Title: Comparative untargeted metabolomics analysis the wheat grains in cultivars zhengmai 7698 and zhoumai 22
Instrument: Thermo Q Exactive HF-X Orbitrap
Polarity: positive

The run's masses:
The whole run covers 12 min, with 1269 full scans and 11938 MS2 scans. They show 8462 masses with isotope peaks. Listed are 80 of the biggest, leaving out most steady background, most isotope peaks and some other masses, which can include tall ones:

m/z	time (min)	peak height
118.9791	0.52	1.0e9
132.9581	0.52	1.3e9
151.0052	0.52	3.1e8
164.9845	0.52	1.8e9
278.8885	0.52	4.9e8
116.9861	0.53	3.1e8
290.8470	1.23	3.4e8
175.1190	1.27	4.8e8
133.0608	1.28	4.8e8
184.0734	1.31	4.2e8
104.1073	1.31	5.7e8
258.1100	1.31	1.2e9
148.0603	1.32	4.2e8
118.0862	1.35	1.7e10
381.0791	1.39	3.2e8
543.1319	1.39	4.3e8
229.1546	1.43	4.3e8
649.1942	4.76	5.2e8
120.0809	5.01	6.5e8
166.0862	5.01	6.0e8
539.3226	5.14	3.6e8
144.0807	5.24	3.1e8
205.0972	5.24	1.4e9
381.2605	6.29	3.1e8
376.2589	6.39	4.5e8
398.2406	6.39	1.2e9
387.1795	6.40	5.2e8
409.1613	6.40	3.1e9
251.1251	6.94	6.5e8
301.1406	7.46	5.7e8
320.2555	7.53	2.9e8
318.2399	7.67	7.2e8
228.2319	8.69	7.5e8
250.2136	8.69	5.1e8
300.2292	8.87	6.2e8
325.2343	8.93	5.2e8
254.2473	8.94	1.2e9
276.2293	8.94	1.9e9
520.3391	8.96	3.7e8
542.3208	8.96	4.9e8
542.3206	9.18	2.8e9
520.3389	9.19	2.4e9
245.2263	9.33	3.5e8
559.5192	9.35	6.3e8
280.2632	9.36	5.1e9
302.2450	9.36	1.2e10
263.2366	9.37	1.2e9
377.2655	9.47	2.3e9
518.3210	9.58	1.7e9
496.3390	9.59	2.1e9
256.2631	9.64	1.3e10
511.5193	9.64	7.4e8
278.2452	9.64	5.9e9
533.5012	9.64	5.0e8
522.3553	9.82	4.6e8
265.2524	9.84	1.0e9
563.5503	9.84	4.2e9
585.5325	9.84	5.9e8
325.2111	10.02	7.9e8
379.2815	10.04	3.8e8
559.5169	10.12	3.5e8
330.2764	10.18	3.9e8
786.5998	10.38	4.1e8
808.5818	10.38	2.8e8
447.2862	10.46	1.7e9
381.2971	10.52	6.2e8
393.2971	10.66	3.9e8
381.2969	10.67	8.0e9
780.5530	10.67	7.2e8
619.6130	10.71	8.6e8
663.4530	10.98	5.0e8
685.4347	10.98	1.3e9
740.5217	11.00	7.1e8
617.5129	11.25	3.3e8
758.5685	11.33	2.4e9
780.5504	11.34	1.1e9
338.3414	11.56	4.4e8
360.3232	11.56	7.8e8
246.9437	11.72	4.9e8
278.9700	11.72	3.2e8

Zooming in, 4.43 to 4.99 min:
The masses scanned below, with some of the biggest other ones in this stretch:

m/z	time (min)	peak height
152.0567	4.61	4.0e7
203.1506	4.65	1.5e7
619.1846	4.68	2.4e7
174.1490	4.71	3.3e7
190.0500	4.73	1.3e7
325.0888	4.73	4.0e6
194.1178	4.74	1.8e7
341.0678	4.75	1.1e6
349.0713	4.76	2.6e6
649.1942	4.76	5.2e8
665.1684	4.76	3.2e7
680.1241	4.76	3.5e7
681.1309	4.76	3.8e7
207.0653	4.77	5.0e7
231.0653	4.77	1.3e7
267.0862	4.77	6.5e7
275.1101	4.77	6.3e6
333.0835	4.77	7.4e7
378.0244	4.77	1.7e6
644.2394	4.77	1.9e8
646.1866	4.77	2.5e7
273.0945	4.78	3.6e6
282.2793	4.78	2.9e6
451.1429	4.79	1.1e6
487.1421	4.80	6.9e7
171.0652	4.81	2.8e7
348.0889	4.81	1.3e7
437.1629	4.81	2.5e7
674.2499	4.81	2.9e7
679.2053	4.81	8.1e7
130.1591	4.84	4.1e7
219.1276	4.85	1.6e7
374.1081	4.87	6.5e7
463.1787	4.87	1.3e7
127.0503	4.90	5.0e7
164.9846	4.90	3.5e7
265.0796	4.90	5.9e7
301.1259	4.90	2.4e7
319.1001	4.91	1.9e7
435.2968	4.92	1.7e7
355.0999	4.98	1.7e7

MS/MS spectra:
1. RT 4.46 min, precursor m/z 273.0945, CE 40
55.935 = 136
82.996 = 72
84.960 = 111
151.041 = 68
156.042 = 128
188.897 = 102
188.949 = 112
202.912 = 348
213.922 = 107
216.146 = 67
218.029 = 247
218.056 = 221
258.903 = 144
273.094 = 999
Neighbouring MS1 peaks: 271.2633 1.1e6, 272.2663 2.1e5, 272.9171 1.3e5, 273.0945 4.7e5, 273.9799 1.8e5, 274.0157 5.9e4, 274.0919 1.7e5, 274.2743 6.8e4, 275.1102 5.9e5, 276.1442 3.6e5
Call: Reads as inorganic or metal-containing ion. This scan alone may not settle the call.

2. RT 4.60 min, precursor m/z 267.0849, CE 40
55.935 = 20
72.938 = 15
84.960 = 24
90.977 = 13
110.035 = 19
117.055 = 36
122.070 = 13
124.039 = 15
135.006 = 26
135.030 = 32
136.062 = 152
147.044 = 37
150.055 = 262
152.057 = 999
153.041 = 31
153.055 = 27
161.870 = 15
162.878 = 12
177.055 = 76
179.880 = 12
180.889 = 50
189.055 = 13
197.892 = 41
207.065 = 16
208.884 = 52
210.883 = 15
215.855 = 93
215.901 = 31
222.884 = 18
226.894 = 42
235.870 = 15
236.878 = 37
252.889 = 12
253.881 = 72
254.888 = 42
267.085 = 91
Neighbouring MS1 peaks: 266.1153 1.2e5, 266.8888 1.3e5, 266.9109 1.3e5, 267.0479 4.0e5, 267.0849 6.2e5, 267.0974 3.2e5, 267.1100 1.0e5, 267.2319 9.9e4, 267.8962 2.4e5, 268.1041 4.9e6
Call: The ion is C13H15O6+. This scan alone may not settle the call. Some main peaks are unassigned, so the spectrum may be mixed. The spectrum may be mixed.

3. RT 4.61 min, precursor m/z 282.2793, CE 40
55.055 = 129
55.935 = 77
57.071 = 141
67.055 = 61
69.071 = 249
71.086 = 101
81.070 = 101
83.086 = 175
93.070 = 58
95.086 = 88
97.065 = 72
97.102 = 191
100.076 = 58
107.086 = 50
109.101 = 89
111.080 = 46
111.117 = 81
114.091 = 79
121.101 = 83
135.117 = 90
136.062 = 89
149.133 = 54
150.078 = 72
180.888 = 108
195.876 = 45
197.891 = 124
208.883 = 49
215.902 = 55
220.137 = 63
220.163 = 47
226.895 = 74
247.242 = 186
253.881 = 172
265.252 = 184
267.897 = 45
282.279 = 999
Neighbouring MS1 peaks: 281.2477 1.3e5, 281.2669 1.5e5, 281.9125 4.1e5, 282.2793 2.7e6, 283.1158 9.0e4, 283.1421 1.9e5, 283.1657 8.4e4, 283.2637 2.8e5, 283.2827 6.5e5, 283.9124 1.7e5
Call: A weak lead: FA 18:1 amide, C18H35NO, [M+H]+.
Peaks:
- 282.279 C18H36NO+ precursor
- 265.252 C18H33O+ (NH3 lost)
- 247.242 C18H31+ (H2O + NH3 lost)
- 149.133 C11H17+
- 135.117 C10H15+
- 121.101 C9H13+
- 114.091 C6H12NO+ (C12H24 lost)
- 111.117 C8H15+ (C10H21NO lost)
- 111.080 C7H11O+ (C11H25N lost)
- 109.101 C8H13+ (C10H23NO lost)
- 107.086 C8H11+
- 100.076 C5H10NO+ (C13H26 lost)
- 97.102 C7H13+ (C11H23NO lost)
- 97.065 C6H9O+ (C12H27N lost)
- 95.086 C7H11+ (C11H25NO lost)
- 93.070 C7H9+
- 83.086 C6H11+ (C12H25NO lost)
- 81.070 C6H9+
- 71.086 C5H11+
- 69.071 C5H9+
- 67.055 C5H7+
- 57.071 C4H9+
- 55.055 C4H7+

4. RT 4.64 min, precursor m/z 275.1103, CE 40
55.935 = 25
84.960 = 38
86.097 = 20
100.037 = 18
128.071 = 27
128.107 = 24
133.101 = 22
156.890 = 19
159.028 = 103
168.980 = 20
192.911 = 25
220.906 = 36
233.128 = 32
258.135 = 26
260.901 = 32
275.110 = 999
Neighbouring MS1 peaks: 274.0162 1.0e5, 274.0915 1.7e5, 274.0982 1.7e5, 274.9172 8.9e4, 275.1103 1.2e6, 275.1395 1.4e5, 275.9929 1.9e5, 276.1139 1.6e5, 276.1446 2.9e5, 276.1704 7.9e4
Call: By mass alone: 133.101 C10H13+, 128.107 C7H14NO+, 128.071 C6H10NO2+, 86.097 C5H12N+. Commonly read as 86.097 (leucine or isoleucine immonium), though other structures fit. No confident formula. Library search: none.

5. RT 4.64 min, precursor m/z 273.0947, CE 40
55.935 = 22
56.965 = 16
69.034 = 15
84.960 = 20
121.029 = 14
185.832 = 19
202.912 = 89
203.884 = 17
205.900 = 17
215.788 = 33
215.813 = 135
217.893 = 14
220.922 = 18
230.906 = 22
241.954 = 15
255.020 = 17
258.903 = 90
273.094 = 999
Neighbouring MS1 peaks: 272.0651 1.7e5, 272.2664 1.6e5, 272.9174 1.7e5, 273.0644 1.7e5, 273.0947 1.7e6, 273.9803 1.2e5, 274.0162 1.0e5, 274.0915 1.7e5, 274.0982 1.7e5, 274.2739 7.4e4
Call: Reads as inorganic or metal-containing ion. This scan alone may not settle the call.

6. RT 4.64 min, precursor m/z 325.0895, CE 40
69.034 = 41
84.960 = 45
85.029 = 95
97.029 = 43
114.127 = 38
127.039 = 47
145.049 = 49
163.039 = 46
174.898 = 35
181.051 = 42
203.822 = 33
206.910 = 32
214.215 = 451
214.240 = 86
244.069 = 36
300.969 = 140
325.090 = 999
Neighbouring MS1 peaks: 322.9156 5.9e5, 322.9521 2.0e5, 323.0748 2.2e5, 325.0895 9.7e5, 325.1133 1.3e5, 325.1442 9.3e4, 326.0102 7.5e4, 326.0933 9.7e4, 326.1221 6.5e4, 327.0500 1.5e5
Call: Ion formula probably C13H18NaO8+. This scan alone may not settle the call.

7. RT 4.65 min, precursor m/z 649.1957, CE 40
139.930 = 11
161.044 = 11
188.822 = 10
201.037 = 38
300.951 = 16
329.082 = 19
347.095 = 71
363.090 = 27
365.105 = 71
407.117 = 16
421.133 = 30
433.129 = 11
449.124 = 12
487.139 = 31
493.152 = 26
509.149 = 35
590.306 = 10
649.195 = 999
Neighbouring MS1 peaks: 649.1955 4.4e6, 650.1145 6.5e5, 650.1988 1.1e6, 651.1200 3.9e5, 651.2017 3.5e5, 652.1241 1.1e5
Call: [M+Na]+ of C25H38O18; a weak lead is COc1cc(OC2OC(COC3OC(COC4OC(CO)C(O)C(O)C4O)C(O)C(O)C3O)C(O)C(O)C2O)ccc1O or something close to it.
Peaks:
- 649.195 C25H38NaO18+ precursor
- 493.152 C18H30NaO14+ (C7H8O4 lost)
- 365.105 C12H22NaO11+
- 363.090 C12H20NaO11+
- 347.095 C12H20NaO10+
- 329.082 C21H13O4+
- 201.037 C6H10NaO6+
- 161.044 C6H9O5+

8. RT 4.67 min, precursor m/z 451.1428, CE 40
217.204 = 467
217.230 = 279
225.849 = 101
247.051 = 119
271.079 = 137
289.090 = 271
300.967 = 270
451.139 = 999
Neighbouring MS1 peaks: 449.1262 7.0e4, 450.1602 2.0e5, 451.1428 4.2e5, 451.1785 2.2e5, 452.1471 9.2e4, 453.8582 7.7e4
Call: Mass differences fit C6H10O5 to 289.090, C6H12O6 to 271.079. No confident formula. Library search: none.

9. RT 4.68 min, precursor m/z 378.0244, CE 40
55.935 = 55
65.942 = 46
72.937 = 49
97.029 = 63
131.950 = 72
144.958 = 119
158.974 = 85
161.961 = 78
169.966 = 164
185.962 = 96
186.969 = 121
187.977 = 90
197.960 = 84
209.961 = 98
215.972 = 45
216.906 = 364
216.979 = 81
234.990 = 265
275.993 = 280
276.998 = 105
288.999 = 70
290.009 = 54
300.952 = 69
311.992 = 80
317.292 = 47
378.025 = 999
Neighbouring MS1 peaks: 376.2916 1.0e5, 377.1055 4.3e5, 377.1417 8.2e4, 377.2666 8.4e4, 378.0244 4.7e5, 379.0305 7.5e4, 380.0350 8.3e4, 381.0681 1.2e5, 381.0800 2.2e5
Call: Reads as inorganic or metal-containing ion.

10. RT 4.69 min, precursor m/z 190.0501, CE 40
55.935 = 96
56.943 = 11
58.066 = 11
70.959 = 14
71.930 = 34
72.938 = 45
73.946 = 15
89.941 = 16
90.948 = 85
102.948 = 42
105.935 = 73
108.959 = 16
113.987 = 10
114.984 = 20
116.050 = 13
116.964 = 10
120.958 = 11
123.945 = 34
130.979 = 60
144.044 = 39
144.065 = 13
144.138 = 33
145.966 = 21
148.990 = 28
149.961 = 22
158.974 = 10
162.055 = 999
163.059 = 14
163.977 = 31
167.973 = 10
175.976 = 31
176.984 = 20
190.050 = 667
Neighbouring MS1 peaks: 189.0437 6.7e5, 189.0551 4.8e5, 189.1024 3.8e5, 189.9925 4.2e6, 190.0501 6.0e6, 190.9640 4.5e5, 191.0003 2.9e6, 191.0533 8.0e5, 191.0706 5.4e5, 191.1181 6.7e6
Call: The ion is C10H8NO3+. This scan alone may not settle the call. The spectrum may be mixed.
Candidates for C10H7NO3 [M+H]+, with the chance of each:
- 0.23 Kynurenic acid, O=C(O)c1cc(=O)c2ccccc2[nH]1
- 0.07 8-hydroxy-2-quinolinecarboxylic acid, O=C(O)c1ccc2cccc(O)c2n1
- 0.03 (4-oxo-1H-quinolin-2-yl) formate, O=COc1cc(=O)c2ccccc2[nH]1
- 0.67 other
Peaks:
- 190.050 C10H8NO3+ precursor
- 162.055 C9H8NO2+ (CO lost)

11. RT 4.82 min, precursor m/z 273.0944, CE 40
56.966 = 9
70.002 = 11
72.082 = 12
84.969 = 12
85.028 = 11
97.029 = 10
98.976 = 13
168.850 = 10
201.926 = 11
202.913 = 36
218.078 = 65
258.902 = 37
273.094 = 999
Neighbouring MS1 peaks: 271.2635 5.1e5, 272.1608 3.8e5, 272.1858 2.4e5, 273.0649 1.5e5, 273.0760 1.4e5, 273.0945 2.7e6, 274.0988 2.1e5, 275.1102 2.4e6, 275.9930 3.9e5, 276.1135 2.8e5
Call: By mass alone: 97.029 C5H5O2+, 85.028 C4H5O2+, 72.082 C4H10N+. No confident formula. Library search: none.

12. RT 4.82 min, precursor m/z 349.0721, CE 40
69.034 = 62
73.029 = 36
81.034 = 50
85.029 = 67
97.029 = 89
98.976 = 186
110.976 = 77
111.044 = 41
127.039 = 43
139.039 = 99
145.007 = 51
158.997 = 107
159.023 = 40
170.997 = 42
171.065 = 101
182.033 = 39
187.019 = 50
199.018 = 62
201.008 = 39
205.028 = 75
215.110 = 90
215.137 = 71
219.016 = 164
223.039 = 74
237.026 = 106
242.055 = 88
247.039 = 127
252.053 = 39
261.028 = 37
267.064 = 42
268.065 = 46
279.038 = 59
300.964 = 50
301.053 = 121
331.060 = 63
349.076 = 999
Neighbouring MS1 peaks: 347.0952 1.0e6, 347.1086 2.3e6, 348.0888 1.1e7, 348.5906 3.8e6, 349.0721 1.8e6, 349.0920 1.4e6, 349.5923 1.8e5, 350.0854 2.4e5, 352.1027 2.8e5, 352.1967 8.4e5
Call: Likely calcium adduct ion: CaC17H18O4Na+. The spectrum may be mixed.

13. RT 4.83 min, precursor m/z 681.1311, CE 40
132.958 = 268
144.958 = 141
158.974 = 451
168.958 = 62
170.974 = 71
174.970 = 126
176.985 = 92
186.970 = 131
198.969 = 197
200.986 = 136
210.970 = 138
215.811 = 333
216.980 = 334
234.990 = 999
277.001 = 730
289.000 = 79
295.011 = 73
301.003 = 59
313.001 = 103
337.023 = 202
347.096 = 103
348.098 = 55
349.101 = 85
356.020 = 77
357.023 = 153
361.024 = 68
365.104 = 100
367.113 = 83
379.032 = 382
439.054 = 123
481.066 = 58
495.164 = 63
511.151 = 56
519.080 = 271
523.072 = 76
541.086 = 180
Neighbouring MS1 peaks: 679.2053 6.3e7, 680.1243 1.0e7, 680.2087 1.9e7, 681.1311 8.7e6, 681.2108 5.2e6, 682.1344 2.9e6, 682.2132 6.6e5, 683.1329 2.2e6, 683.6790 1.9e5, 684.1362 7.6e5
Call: Mass differences fit C6H10O5 to 519.080. No confident formula. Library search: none.

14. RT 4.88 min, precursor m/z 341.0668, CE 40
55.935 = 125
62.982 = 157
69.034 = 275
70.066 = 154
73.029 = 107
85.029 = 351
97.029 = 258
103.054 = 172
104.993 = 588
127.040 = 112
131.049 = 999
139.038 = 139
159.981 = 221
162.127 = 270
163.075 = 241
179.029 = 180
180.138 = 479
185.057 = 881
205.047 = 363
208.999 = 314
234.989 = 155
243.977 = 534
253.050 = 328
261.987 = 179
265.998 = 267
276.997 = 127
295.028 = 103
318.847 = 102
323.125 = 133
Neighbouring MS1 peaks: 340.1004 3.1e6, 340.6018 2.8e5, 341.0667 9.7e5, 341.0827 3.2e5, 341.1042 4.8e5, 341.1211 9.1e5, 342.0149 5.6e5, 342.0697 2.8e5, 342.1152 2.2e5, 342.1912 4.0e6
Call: By mass alone: 127.040 C6H7O3+, 103.054 C8H7+, 97.029 C5H5O2+, 85.029 C4H5O2+, 73.029 C3H5O2+, 70.066 C4H8N+, 69.034 C4H5O+. Commonly read as 70.066 (proline immonium), though other structures fit. No confident formula. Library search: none. The spectrum may be mixed.

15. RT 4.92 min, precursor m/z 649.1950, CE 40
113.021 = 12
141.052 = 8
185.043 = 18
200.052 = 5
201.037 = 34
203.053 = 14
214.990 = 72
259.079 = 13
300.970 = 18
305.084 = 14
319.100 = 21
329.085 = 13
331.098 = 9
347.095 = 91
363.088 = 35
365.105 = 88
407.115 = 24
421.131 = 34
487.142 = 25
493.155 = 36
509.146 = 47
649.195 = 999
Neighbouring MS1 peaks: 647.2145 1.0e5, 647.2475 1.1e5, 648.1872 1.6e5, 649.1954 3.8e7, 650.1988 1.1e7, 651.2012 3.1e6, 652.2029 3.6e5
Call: [M+Na]+ of C25H38O18; a weak lead is COc1cc(OC2OC(COC3OC(COC4OC(CO)C(O)C(O)C4O)C(O)C(O)C3O)C(O)C(O)C2O)ccc1O or something close to it.
Peaks:
- 649.195 C25H38NaO18+ precursor
- 509.146 C18H30NaO15+ (C7H8O3 lost)
- 487.142 C19H28NaO13+ (C6H10O5 lost)
- 421.131 C15H26NaO12+
- 407.115 C14H24NaO12+
- 365.105 C12H22NaO11+
- 347.095 C12H20NaO10+
- 331.098 C21H15O4+
- 329.085 C12H18NaO9+
- 319.100 C11H20NaO9+
- 305.084 C10H18NaO9+
- 259.079 C9H16NaO7+
- 203.053 C6H12NaO6+
- 201.037 C6H10NaO6+
- 185.043 C6H10NaO5+
- 141.052 C5H10NaO3+
- 113.021 C3H6NaO3+

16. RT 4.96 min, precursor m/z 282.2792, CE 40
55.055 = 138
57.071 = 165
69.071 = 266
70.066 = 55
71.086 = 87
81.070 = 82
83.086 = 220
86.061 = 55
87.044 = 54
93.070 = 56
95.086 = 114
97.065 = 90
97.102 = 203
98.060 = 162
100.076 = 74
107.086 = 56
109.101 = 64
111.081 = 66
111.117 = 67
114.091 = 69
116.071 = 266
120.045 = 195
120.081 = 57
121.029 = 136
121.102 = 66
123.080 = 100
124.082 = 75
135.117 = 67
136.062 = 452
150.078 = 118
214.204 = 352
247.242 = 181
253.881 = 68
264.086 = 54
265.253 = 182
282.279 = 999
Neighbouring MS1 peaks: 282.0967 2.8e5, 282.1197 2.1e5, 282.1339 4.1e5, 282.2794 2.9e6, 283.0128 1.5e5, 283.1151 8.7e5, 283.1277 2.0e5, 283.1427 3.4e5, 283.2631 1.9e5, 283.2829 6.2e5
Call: The ion is C18H36NO+.
Peaks:
- 282.279 C18H36NO+ precursor
- 265.253 C18H33O+ (NH3 lost)
- 247.242 C18H31+ (H2O + NH3 lost)
- 135.117 C10H15+
- 121.102 C9H13+
- 114.091 C6H12NO+ (C12H24 lost)
- 111.117 C8H15+ (C10H21NO lost)
- 111.081 C7H11O+ (C11H25N lost)
- 109.101 C8H13+ (C10H23NO lost)
- 107.086 C8H11+
- 100.076 C5H10NO+ (C13H26 lost)
- 98.060 C5H8NO+ (C13H28 lost)
- 97.102 C7H13+ (C11H23NO lost)
- 97.065 C6H9O+ (C12H27N lost)
- 95.086 C7H11+ (C11H25NO lost)
- 93.070 C7H9+
- 86.061 C4H8NO+ (C14H28 lost)
- 83.086 C6H11+ (C12H25NO lost)
- 81.070 C6H9+
- 71.086 C5H11+
- 70.066 C4H8N+
- 69.071 C5H9+
- 57.071 C4H9+
- 55.055 C4H7+

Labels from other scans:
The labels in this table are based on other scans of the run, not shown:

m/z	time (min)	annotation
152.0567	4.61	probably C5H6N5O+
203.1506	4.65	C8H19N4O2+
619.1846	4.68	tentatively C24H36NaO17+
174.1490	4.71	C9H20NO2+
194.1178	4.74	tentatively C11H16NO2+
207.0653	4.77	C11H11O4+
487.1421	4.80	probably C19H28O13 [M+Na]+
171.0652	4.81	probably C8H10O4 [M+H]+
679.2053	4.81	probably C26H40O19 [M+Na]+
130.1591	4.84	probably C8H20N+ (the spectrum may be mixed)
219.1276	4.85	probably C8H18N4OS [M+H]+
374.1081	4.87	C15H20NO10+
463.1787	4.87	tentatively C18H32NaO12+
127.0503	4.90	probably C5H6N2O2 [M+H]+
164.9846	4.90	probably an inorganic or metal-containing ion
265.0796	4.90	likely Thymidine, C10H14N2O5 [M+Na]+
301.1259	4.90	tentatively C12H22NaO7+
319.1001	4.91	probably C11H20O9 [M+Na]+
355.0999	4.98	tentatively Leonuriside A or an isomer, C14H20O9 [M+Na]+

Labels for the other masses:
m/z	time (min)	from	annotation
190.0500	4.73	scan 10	probably C10H8NO3+ (the spectrum may be mixed)
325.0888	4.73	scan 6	tentatively C13H18NaO8+
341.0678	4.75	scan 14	no label
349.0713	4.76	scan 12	probably a calcium adduct ion
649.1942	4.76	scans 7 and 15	tentatively COc1cc(OC2OC(COC3OC(COC4OC(CO)C(O)C(O)C4O)C(O)C(O)C3O)C(O)C(O)C2O)ccc1O or an isomer, C25H38O18 [M+Na]+
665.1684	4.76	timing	probably [M+K]+ of the molecule that gives 649.1942 (C25H38O18)
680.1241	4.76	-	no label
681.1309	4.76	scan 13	no label
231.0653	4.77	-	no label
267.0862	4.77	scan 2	probably C13H15O6+ (the spectrum may be mixed)
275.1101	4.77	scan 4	no label
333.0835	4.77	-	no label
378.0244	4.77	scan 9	probably an inorganic or metal-containing ion
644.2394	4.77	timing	probably [M+NH4]+ of the molecule that gives 649.1942 (C25H38O18)
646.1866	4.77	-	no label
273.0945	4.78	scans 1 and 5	probably an inorganic or metal-containing ion
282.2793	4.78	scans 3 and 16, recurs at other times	tentatively FA 18:1 amide, C18H35NO [M+H]+, usually a lab contaminant (perhaps background, or a peak's tail)
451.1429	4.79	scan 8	no label
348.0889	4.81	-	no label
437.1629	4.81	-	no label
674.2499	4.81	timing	probably [M+NH4]+ of the molecule that gives 679.2053 (C26H40O19)
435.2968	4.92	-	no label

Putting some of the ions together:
- At 4.76 min, 3 masses probably come from one molecule, tentatively COc1cc(OC2OC(COC3OC(COC4OC(CO)C(O)C(O)C4O)C(O)C(O)C3O)C(O)C(O)C2O)ccc1O or an isomer (C25H38O18): 649.1942 [M+Na]+, 644.2394 [M+NH4]+ and 665.1684 [M+K]+.
- At 4.81 min, 2 masses probably come from one molecule, C26H40O19: 679.2053 [M+Na]+ and 674.2499 [M+NH4]+.